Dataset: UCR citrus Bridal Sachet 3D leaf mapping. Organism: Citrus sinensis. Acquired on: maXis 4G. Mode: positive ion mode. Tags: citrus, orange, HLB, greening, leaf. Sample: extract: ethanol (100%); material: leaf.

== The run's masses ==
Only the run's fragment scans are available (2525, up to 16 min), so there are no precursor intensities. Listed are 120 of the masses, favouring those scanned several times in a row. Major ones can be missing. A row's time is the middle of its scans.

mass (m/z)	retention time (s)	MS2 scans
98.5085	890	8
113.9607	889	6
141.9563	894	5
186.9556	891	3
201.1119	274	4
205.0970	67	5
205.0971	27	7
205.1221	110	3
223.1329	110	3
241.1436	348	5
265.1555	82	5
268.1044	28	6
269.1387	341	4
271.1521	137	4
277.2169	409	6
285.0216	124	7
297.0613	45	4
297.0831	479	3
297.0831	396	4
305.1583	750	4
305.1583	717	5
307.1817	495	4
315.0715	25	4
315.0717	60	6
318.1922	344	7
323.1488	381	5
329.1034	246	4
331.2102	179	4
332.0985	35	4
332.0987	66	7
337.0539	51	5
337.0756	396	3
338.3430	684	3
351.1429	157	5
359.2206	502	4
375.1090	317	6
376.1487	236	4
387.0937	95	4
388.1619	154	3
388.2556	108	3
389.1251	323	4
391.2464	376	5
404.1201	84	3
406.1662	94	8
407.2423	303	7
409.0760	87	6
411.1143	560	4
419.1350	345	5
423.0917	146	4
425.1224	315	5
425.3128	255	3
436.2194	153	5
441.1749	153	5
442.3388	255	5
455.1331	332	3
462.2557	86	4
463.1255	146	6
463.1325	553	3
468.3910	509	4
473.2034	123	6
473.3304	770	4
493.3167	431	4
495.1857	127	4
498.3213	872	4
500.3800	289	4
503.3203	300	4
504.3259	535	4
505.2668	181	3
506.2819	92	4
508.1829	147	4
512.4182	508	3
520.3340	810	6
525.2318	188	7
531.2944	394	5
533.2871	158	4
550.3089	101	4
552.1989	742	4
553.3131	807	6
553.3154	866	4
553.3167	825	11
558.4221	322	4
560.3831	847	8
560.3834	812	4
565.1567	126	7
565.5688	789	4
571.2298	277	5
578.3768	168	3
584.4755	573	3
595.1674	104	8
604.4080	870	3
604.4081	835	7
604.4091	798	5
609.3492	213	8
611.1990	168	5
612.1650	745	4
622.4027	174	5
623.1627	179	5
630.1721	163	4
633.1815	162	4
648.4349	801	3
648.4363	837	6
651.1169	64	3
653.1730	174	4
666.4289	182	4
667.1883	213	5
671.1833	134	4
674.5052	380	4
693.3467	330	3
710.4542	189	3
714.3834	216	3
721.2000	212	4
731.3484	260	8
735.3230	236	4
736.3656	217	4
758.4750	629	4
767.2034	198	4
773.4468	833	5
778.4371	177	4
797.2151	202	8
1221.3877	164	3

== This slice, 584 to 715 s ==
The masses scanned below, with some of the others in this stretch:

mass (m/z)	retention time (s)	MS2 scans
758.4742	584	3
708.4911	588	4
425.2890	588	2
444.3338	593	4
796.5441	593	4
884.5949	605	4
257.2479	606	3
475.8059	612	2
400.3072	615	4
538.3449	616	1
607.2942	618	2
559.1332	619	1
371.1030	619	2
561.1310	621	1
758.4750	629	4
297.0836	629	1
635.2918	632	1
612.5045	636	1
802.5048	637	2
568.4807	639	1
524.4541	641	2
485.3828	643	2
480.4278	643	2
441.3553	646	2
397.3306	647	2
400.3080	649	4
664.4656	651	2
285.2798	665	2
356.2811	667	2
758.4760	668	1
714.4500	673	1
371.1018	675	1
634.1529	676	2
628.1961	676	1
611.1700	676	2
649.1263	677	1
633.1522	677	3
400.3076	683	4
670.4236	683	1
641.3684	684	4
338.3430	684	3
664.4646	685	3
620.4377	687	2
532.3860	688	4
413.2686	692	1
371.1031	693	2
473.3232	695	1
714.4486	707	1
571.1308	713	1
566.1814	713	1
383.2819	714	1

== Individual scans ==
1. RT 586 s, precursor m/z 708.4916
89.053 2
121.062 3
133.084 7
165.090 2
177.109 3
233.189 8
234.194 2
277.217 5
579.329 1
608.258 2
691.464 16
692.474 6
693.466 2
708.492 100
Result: C36H70NO12+; most likely C36H66O12 as [M+NH4]+. No structure assigned.
Ranked candidates for C36H66O12 [M+NH4]+:
  51% Octoxynol-11, CC(C)(C)CC(C)(C)c1ccc(OCCOCCOCCOCCOCCOCCOCCOCCOCCOCCOCCO)cc1
  11% CCCCCCCCc1ccc(OCCOCCOCCOCCOCCOCCOCCOCCOCCOCCOCCO)cc1
  38% other
Fragment ions:
  691.464 = C36H67O12+ (loss of NH3)
  277.217 = C18H29O2+
  233.189 = C16H25O+
  165.090 = C10H13O2+
  133.084 = C6H13O3+

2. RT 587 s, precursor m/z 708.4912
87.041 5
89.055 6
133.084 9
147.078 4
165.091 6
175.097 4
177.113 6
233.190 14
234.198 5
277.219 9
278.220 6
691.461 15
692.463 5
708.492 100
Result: C36H70NO12+; most likely C36H66O12 as [M+NH4]+. No structure assigned.
Ranked candidates for C36H66O12 [M+NH4]+:
  51% Octoxynol-11, CC(C)(C)CC(C)(C)c1ccc(OCCOCCOCCOCCOCCOCCOCCOCCOCCOCCOCCO)cc1
  11% CCCCCCCCc1ccc(OCCOCCOCCOCCOCCOCCOCCOCCOCCOCCOCCO)cc1
  38% other
Fragment ions:
  708.492 = C36H70NO12+ precursor
  691.461 = C36H67O12+ (loss of NH3)
  233.190 = C16H25O+
  177.113 = C8H17O4+
  175.097 = C8H15O4+
  165.091 = C10H13O2+
  133.084 = C6H13O3+

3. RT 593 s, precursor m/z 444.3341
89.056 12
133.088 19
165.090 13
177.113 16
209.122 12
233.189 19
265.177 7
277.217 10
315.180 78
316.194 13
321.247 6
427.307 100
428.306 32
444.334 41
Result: Likely CC(C)(C)CC(C)(C)c1ccc(OCCOCCOCCOCCOCCO)cc1 (C24H42O6, [M+NH4]+). Likely class: Benzene and substituted derivatives.
Ranked candidates for C24H42O6 [M+NH4]+:
  72% CC(C)(C)CC(C)(C)c1ccc(OCCOCCOCCOCCOCCO)cc1
  5% CCCCCC(C)(C)c1ccc(OCCOCCOCCOCCOCCO)cc1
  23% other
Fragment ions:
  427.307 = C24H43O6+ (loss of NH3)
  315.180 = C16H27O6+ from *c1ccc(OCCOCCOCCOCCOCCO)cc1
  233.189 = C16H25O+ from *CCOc1ccc(C(C)(C)CC(C)(C)C)cc1
  165.090 = C10H13O2+

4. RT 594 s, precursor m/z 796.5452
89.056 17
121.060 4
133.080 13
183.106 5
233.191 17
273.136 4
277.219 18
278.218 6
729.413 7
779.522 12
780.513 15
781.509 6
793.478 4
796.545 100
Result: Ion formula probably C40H78NO14+. This scan alone may not settle the call.

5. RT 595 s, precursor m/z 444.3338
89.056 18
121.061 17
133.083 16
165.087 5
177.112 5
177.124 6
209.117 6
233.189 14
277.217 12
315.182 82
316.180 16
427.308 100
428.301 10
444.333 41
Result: Ion formula C24H46NO6+; adduct and structure open. This scan alone may not settle the call.

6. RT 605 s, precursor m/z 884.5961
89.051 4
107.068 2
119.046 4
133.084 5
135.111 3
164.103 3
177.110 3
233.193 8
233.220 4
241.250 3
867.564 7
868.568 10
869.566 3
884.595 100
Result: Losses from the precursor: NH3 to 867.564. Small ions: 135.111 C5H15N2O2+.

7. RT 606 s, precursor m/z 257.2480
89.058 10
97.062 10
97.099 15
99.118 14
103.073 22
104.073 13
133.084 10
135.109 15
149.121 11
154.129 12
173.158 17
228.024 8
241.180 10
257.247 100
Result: C16H33O2+; most likely C16H32O2 as [M+H]+. No structure assigned. Much of the strong signal is not assigned to this ion.

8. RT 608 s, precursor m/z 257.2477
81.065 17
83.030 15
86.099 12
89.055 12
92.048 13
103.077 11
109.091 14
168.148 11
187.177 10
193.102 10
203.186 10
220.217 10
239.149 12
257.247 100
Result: Ion formula C16H33O2+; adduct and structure open. This scan alone may not settle the call.

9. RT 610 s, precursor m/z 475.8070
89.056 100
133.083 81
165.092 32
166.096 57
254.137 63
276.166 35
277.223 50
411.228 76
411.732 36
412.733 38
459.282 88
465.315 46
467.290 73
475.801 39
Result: Unassigned.

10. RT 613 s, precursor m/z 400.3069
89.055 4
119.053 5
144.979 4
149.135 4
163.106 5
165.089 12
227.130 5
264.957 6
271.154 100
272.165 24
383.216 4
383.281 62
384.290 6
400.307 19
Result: [M+NH4]+ of C22H38O5; best candidate, uncertain: Triton X-45(n=4), CC(C)(C)CC(C)(C)c1ccc(OCCOCCOCCOCCO)cc1. Likely class: Benzene and substituted derivatives. This scan alone may not settle the call.
Ranked candidates for C22H38O5 [M+NH4]+:
  52% Triton X-45(n=4), CC(C)(C)CC(C)(C)c1ccc(OCCOCCOCCOCCO)cc1
  48% other
Fragment ions:
  400.307 = C22H42NO5+ precursor
  383.281 = C22H39O5+ (loss of NH3)
  271.154 = C14H23O5+

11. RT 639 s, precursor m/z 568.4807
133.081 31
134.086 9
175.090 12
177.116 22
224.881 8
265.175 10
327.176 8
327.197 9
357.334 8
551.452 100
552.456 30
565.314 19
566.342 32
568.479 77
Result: Ion formula C30H66NO8+; adduct and structure open. This scan alone may not settle the call.

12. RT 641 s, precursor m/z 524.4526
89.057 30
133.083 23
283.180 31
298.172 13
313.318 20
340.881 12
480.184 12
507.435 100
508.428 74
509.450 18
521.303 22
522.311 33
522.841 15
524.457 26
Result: Ion formula C28H62NO7+; adduct and structure open. This scan alone may not settle the call. Much of the strong signal is not assigned to this ion.

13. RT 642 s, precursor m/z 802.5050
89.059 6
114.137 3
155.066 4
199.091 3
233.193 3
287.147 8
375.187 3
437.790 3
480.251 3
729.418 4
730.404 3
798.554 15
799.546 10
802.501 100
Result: Small ions: 89.059 C4H9O2+. Often a marker: 89.059 (polyethylene glycol unit); isomers are possible.

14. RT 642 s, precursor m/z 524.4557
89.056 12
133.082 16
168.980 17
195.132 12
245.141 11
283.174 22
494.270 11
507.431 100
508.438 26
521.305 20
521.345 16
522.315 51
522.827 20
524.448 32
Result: Ion formula C28H62NO7+; adduct and structure open. This scan alone may not settle the call.

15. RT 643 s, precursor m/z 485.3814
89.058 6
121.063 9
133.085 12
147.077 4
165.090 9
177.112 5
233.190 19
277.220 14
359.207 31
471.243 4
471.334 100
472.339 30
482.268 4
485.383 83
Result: Ion formula C26H54NaO6+; adduct and structure open. This ion alone may not settle the call. Much of the strong signal is not assigned to this ion.

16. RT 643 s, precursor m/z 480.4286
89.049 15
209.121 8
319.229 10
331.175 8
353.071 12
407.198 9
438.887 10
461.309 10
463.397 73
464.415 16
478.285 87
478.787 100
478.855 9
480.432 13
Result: Ion formula C26H58NO6+; adduct and structure open. This scan alone may not settle the call. Much of the strong signal is not assigned to this ion.

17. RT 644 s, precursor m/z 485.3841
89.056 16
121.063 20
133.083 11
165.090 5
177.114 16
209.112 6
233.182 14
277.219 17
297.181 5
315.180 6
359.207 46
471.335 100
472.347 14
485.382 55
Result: Ion formula probably C26H54NaO6+. This ion alone may not settle the call. Much of the strong signal is not assigned to this ion.

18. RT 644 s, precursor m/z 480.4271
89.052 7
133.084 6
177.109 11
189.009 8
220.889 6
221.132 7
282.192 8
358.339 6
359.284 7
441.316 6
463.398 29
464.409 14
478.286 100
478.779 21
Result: Ion formula C26H58NO6+; adduct and structure open. This scan alone may not settle the call. Much of the strong signal is not assigned to this ion.

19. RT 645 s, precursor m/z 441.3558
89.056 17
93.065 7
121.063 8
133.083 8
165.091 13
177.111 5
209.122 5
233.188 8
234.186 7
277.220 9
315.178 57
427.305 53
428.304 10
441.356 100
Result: Ion formula C24H50NaO5+; adduct and structure open. This ion alone may not settle the call.

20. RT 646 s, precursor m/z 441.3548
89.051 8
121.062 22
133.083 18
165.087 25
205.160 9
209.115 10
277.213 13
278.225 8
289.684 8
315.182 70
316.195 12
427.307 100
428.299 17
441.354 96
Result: Ion formula C24H50NaO5+; adduct and structure open. This ion alone may not settle the call. Much of the strong signal is not assigned to this ion.

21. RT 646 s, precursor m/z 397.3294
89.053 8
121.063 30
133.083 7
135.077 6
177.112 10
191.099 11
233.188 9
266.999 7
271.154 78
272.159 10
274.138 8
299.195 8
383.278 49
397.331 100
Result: Ion formula C22H46NaO4+; adduct and structure open. This ion alone may not settle the call. Much of the strong signal is not assigned to this ion.

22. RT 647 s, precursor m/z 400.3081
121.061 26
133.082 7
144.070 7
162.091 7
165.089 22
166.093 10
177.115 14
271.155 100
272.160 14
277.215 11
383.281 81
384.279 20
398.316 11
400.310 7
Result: [M+NH4]+ of C22H38O5; best candidate, uncertain: Triton X-45(n=4), CC(C)(C)CC(C)(C)c1ccc(OCCOCCOCCOCCO)cc1. Likely class: Benzene and substituted derivatives.
Ranked candidates for C22H38O5 [M+NH4]+:
  68% Triton X-45(n=4), CC(C)(C)CC(C)(C)c1ccc(OCCOCCOCCOCCO)cc1
  32% other
Fragment ions:
  383.281 = C22H39O5+ (loss of NH3)
  271.155 = C14H23O5+
  165.089 = C10H13O2+
  162.091 = C10H12NO+

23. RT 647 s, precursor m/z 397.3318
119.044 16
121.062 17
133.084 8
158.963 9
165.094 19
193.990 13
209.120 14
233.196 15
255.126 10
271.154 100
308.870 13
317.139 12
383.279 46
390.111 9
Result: Ion formula probably C22H46NaO4+. This ion alone may not settle the call. Much of the strong signal is not assigned to this ion.

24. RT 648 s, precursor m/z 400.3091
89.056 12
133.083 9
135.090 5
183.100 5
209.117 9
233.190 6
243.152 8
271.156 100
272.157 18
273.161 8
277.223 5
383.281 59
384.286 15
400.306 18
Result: Ion formula C22H42NO5+; adduct and structure open. This scan alone may not settle the call.

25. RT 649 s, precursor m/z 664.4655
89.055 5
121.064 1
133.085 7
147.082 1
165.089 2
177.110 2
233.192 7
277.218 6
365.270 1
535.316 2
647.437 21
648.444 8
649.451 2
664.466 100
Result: [M+NH4]+ of C34H62O11; best candidate, uncertain: Oxtoxynol-10, CC(C)(C)CC(C)(C)c1ccc(OCCOCCOCCOCCOCCOCCOCCOCCOCCOCCO)cc1.
Ranked candidates for C34H62O11 [M+NH4]+:
  59% Oxtoxynol-10, CC(C)(C)CC(C)(C)c1ccc(OCCOCCOCCOCCOCCOCCOCCOCCOCCOCCO)cc1
  10% CCCCCCCCc1ccc(OCCOCCOCCOCCOCCOCCOCCOCCOCCOCCO)cc1
  4% CCCCCC(C)(C)c1ccc(OCCOCCOCCOCCOCCOCCOCCOCCOCCOCCO)cc1
  27% other
Fragment ions:
  664.466 = C34H66NO11+ precursor
  647.437 = C34H63O11+ (loss of NH3)
  277.218 = C18H29O2+
  133.085 = C6H13O3+
  121.064 = C8H9O+

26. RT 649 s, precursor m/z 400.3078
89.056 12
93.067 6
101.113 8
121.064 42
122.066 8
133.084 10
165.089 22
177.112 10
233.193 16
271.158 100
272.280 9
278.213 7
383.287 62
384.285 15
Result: Ion formula C22H42NO5+; adduct and structure open. This scan alone may not settle the call.

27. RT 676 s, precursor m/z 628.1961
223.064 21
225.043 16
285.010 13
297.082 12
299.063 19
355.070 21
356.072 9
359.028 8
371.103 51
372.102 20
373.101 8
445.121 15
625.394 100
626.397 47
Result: Reads as siloxane background ion. This scan alone may not settle the call.

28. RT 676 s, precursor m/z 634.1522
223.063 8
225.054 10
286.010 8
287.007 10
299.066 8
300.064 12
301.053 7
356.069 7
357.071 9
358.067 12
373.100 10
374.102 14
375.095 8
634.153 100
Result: Candidate ion formulas, none certain: C30H29NNaO13+ 0.10.

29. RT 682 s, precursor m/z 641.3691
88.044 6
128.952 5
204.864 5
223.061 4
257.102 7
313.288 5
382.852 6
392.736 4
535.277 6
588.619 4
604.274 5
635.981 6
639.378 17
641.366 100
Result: Ion formula C32H58KO10+; adduct and structure open. This ion alone may not settle the call.

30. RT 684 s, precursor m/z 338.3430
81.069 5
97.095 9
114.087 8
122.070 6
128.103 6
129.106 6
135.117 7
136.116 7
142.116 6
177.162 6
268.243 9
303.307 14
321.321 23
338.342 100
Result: Ion formula C22H44NO+; adduct and structure open. This scan alone may not settle the call.

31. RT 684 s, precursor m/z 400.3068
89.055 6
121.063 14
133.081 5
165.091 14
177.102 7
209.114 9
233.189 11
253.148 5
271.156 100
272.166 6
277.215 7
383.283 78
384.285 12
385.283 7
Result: Ion formula C22H42NO5+; adduct and structure open. This scan alone may not settle the call.

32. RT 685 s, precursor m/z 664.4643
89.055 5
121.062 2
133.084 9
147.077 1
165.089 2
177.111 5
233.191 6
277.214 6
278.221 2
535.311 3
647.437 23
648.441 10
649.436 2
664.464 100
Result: [M+NH4]+ of C34H62O11; best candidate, uncertain: Oxtoxynol-10, CC(C)(C)CC(C)(C)c1ccc(OCCOCCOCCOCCOCCOCCOCCOCCOCCOCCO)cc1. Likely class: Benzene and substituted derivatives.
Ranked candidates for C34H62O11 [M+NH4]+:
  60% Oxtoxynol-10, CC(C)(C)CC(C)(C)c1ccc(OCCOCCOCCOCCOCCOCCOCCOCCOCCOCCO)cc1
  10% CCCCCCCCc1ccc(OCCOCCOCCOCCOCCOCCOCCOCCOCCOCCO)cc1
  4% CCCCCC(C)(C)c1ccc(OCCOCCOCCOCCOCCOCCOCCOCCOCCOCCO)cc1
  26% other
Fragment ions:
  664.464 = C34H66NO11+ precursor
  647.437 = C34H63O11+ (loss of NH3)
  535.311 = C26H47O11+
  277.214 = C18H29O2+
  177.111 = C8H17O4+
  165.089 = C10H13O2+

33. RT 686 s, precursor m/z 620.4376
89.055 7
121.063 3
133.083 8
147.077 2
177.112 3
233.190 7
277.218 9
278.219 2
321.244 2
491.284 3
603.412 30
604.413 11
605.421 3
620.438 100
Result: [M+NH4]+ of C32H58O10; best candidate, uncertain: Igepal CA, CC(C)(C)CC(C)(C)c1ccc(OCCOCCOCCOCCOCCOCCOCCOCCOCCO)cc1. Likely class: Benzene and substituted derivatives.
Ranked candidates for C32H58O10 [M+NH4]+:
  59% Igepal CA, CC(C)(C)CC(C)(C)c1ccc(OCCOCCOCCOCCOCCOCCOCCOCCOCCO)cc1
  13% CCCCCCCCc1ccc(OCCOCCOCCOCCOCCOCCOCCOCCOCCO)cc1
  28% other
Fragment ions:
  620.438 = C32H62NO10+ precursor
  603.412 = C32H59O10+ (loss of NH3)
  491.284 = C24H43O10+
  233.190 = C16H25O+
  177.112 = C8H17O4+

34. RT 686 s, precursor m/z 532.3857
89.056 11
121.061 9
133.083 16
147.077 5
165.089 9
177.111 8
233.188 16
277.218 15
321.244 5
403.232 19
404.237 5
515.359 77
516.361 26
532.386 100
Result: Likely CC(C)(C)CC(C)(C)c1ccc(OCCOCCOCCOCCOCCOCCOCCO)cc1 (C28H50O8, [M+NH4]+). Likely class: Benzene and substituted derivatives.
Ranked candidates for C28H50O8 [M+NH4]+:
  76% CC(C)(C)CC(C)(C)c1ccc(OCCOCCOCCOCCOCCOCCOCCO)cc1
  4% CCCCCC(C)(C)c1ccc(OCCOCCOCCOCCOCCOCCOCCO)cc1
  20% other
Fragment ions:
  532.386 = C28H54NO8+ precursor
  515.359 = C28H51O8+ (loss of NH3)
  403.232 = C20H35O8+ from *c1ccc(OCCOCCOCCOCCOCCOCCOCCO)cc1
  233.188 = C16H25O+ from *CCOc1ccc(C(C)(C)CC(C)(C)C)cc1
  165.089 = C10H13O2+

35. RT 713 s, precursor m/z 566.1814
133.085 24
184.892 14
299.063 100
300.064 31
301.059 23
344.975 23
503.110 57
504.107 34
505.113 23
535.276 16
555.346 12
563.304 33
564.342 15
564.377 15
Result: Reads as siloxane background ion. This scan alone may not settle the call.

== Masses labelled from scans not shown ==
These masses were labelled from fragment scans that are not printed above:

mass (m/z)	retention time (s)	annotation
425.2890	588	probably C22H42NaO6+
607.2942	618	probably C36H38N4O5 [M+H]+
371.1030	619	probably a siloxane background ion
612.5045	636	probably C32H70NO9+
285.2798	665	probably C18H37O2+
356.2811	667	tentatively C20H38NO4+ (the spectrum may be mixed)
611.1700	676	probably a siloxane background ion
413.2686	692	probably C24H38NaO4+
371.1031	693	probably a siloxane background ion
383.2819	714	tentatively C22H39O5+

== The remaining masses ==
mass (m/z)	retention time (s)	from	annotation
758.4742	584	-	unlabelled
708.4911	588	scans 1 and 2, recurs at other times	probably C36H66O12 [M+NH4]+ (perhaps background, or a peak's tail)
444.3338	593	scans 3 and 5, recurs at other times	likely CC(C)(C)CC(C)(C)c1ccc(OCCOCCOCCOCCOCCO)cc1, C24H42O6 [M+NH4]+, usually a lab contaminant (perhaps background, or a peak's tail)
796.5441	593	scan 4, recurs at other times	tentatively C40H78NO14+ (perhaps background, or a peak's tail)
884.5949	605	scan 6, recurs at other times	unlabelled (perhaps background, or a peak's tail)
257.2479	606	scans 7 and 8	probably C16H32O2 [M+H]+ (the spectrum may be mixed)
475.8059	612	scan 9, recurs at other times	unlabelled (perhaps background, or a peak's tail)
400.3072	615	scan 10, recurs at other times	tentatively Triton X-45(n=4), C22H38O5 [M+NH4]+, usually a lab contaminant (perhaps background, or a peak's tail)
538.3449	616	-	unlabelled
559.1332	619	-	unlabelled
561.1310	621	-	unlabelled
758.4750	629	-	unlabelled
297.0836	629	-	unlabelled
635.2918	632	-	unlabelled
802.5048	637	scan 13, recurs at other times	unlabelled (perhaps background, or a peak's tail)
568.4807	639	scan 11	probably C30H66NO8+
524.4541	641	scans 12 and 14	probably C28H62NO7+ (the spectrum may be mixed)
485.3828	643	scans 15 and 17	probably C26H54NaO6+ (the spectrum may be mixed)
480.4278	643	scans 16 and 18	probably C26H58NO6+ (the spectrum may be mixed)
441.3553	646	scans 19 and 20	probably C24H50NaO5+
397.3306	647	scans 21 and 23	probably C22H46NaO4+ (the spectrum may be mixed)
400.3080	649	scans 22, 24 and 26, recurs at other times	tentatively Triton X-45(n=4), C22H38O5 [M+NH4]+, usually a lab contaminant (perhaps background, or a peak's tail)
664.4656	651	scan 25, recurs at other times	tentatively Oxtoxynol-10, C34H62O11 [M+NH4]+, usually a lab contaminant (perhaps background, or a peak's tail)
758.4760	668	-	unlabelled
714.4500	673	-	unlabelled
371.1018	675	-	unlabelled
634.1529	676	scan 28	unlabelled
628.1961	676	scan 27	probably a siloxane background ion
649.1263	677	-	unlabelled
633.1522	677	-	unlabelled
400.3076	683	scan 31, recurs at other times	probably C22H42NO5+ (perhaps background, or a peak's tail)
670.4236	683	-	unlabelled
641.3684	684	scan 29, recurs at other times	probably C32H58KO10+ (perhaps background, or a peak's tail)
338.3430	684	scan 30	probably C22H44NO+
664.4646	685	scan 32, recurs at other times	tentatively Oxtoxynol-10, C34H62O11 [M+NH4]+, usually a lab contaminant (perhaps background, or a peak's tail)
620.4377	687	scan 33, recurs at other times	tentatively Igepal CA, C32H58O10 [M+NH4]+, usually a lab contaminant (perhaps background, or a peak's tail)
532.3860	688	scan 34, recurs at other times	likely CC(C)(C)CC(C)(C)c1ccc(OCCOCCOCCOCCOCCOCCOCCO)cc1, C28H50O8 [M+NH4]+, usually a lab contaminant (perhaps background, or a peak's tail)
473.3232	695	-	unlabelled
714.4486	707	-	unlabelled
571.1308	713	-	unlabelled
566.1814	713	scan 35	probably a siloxane background ion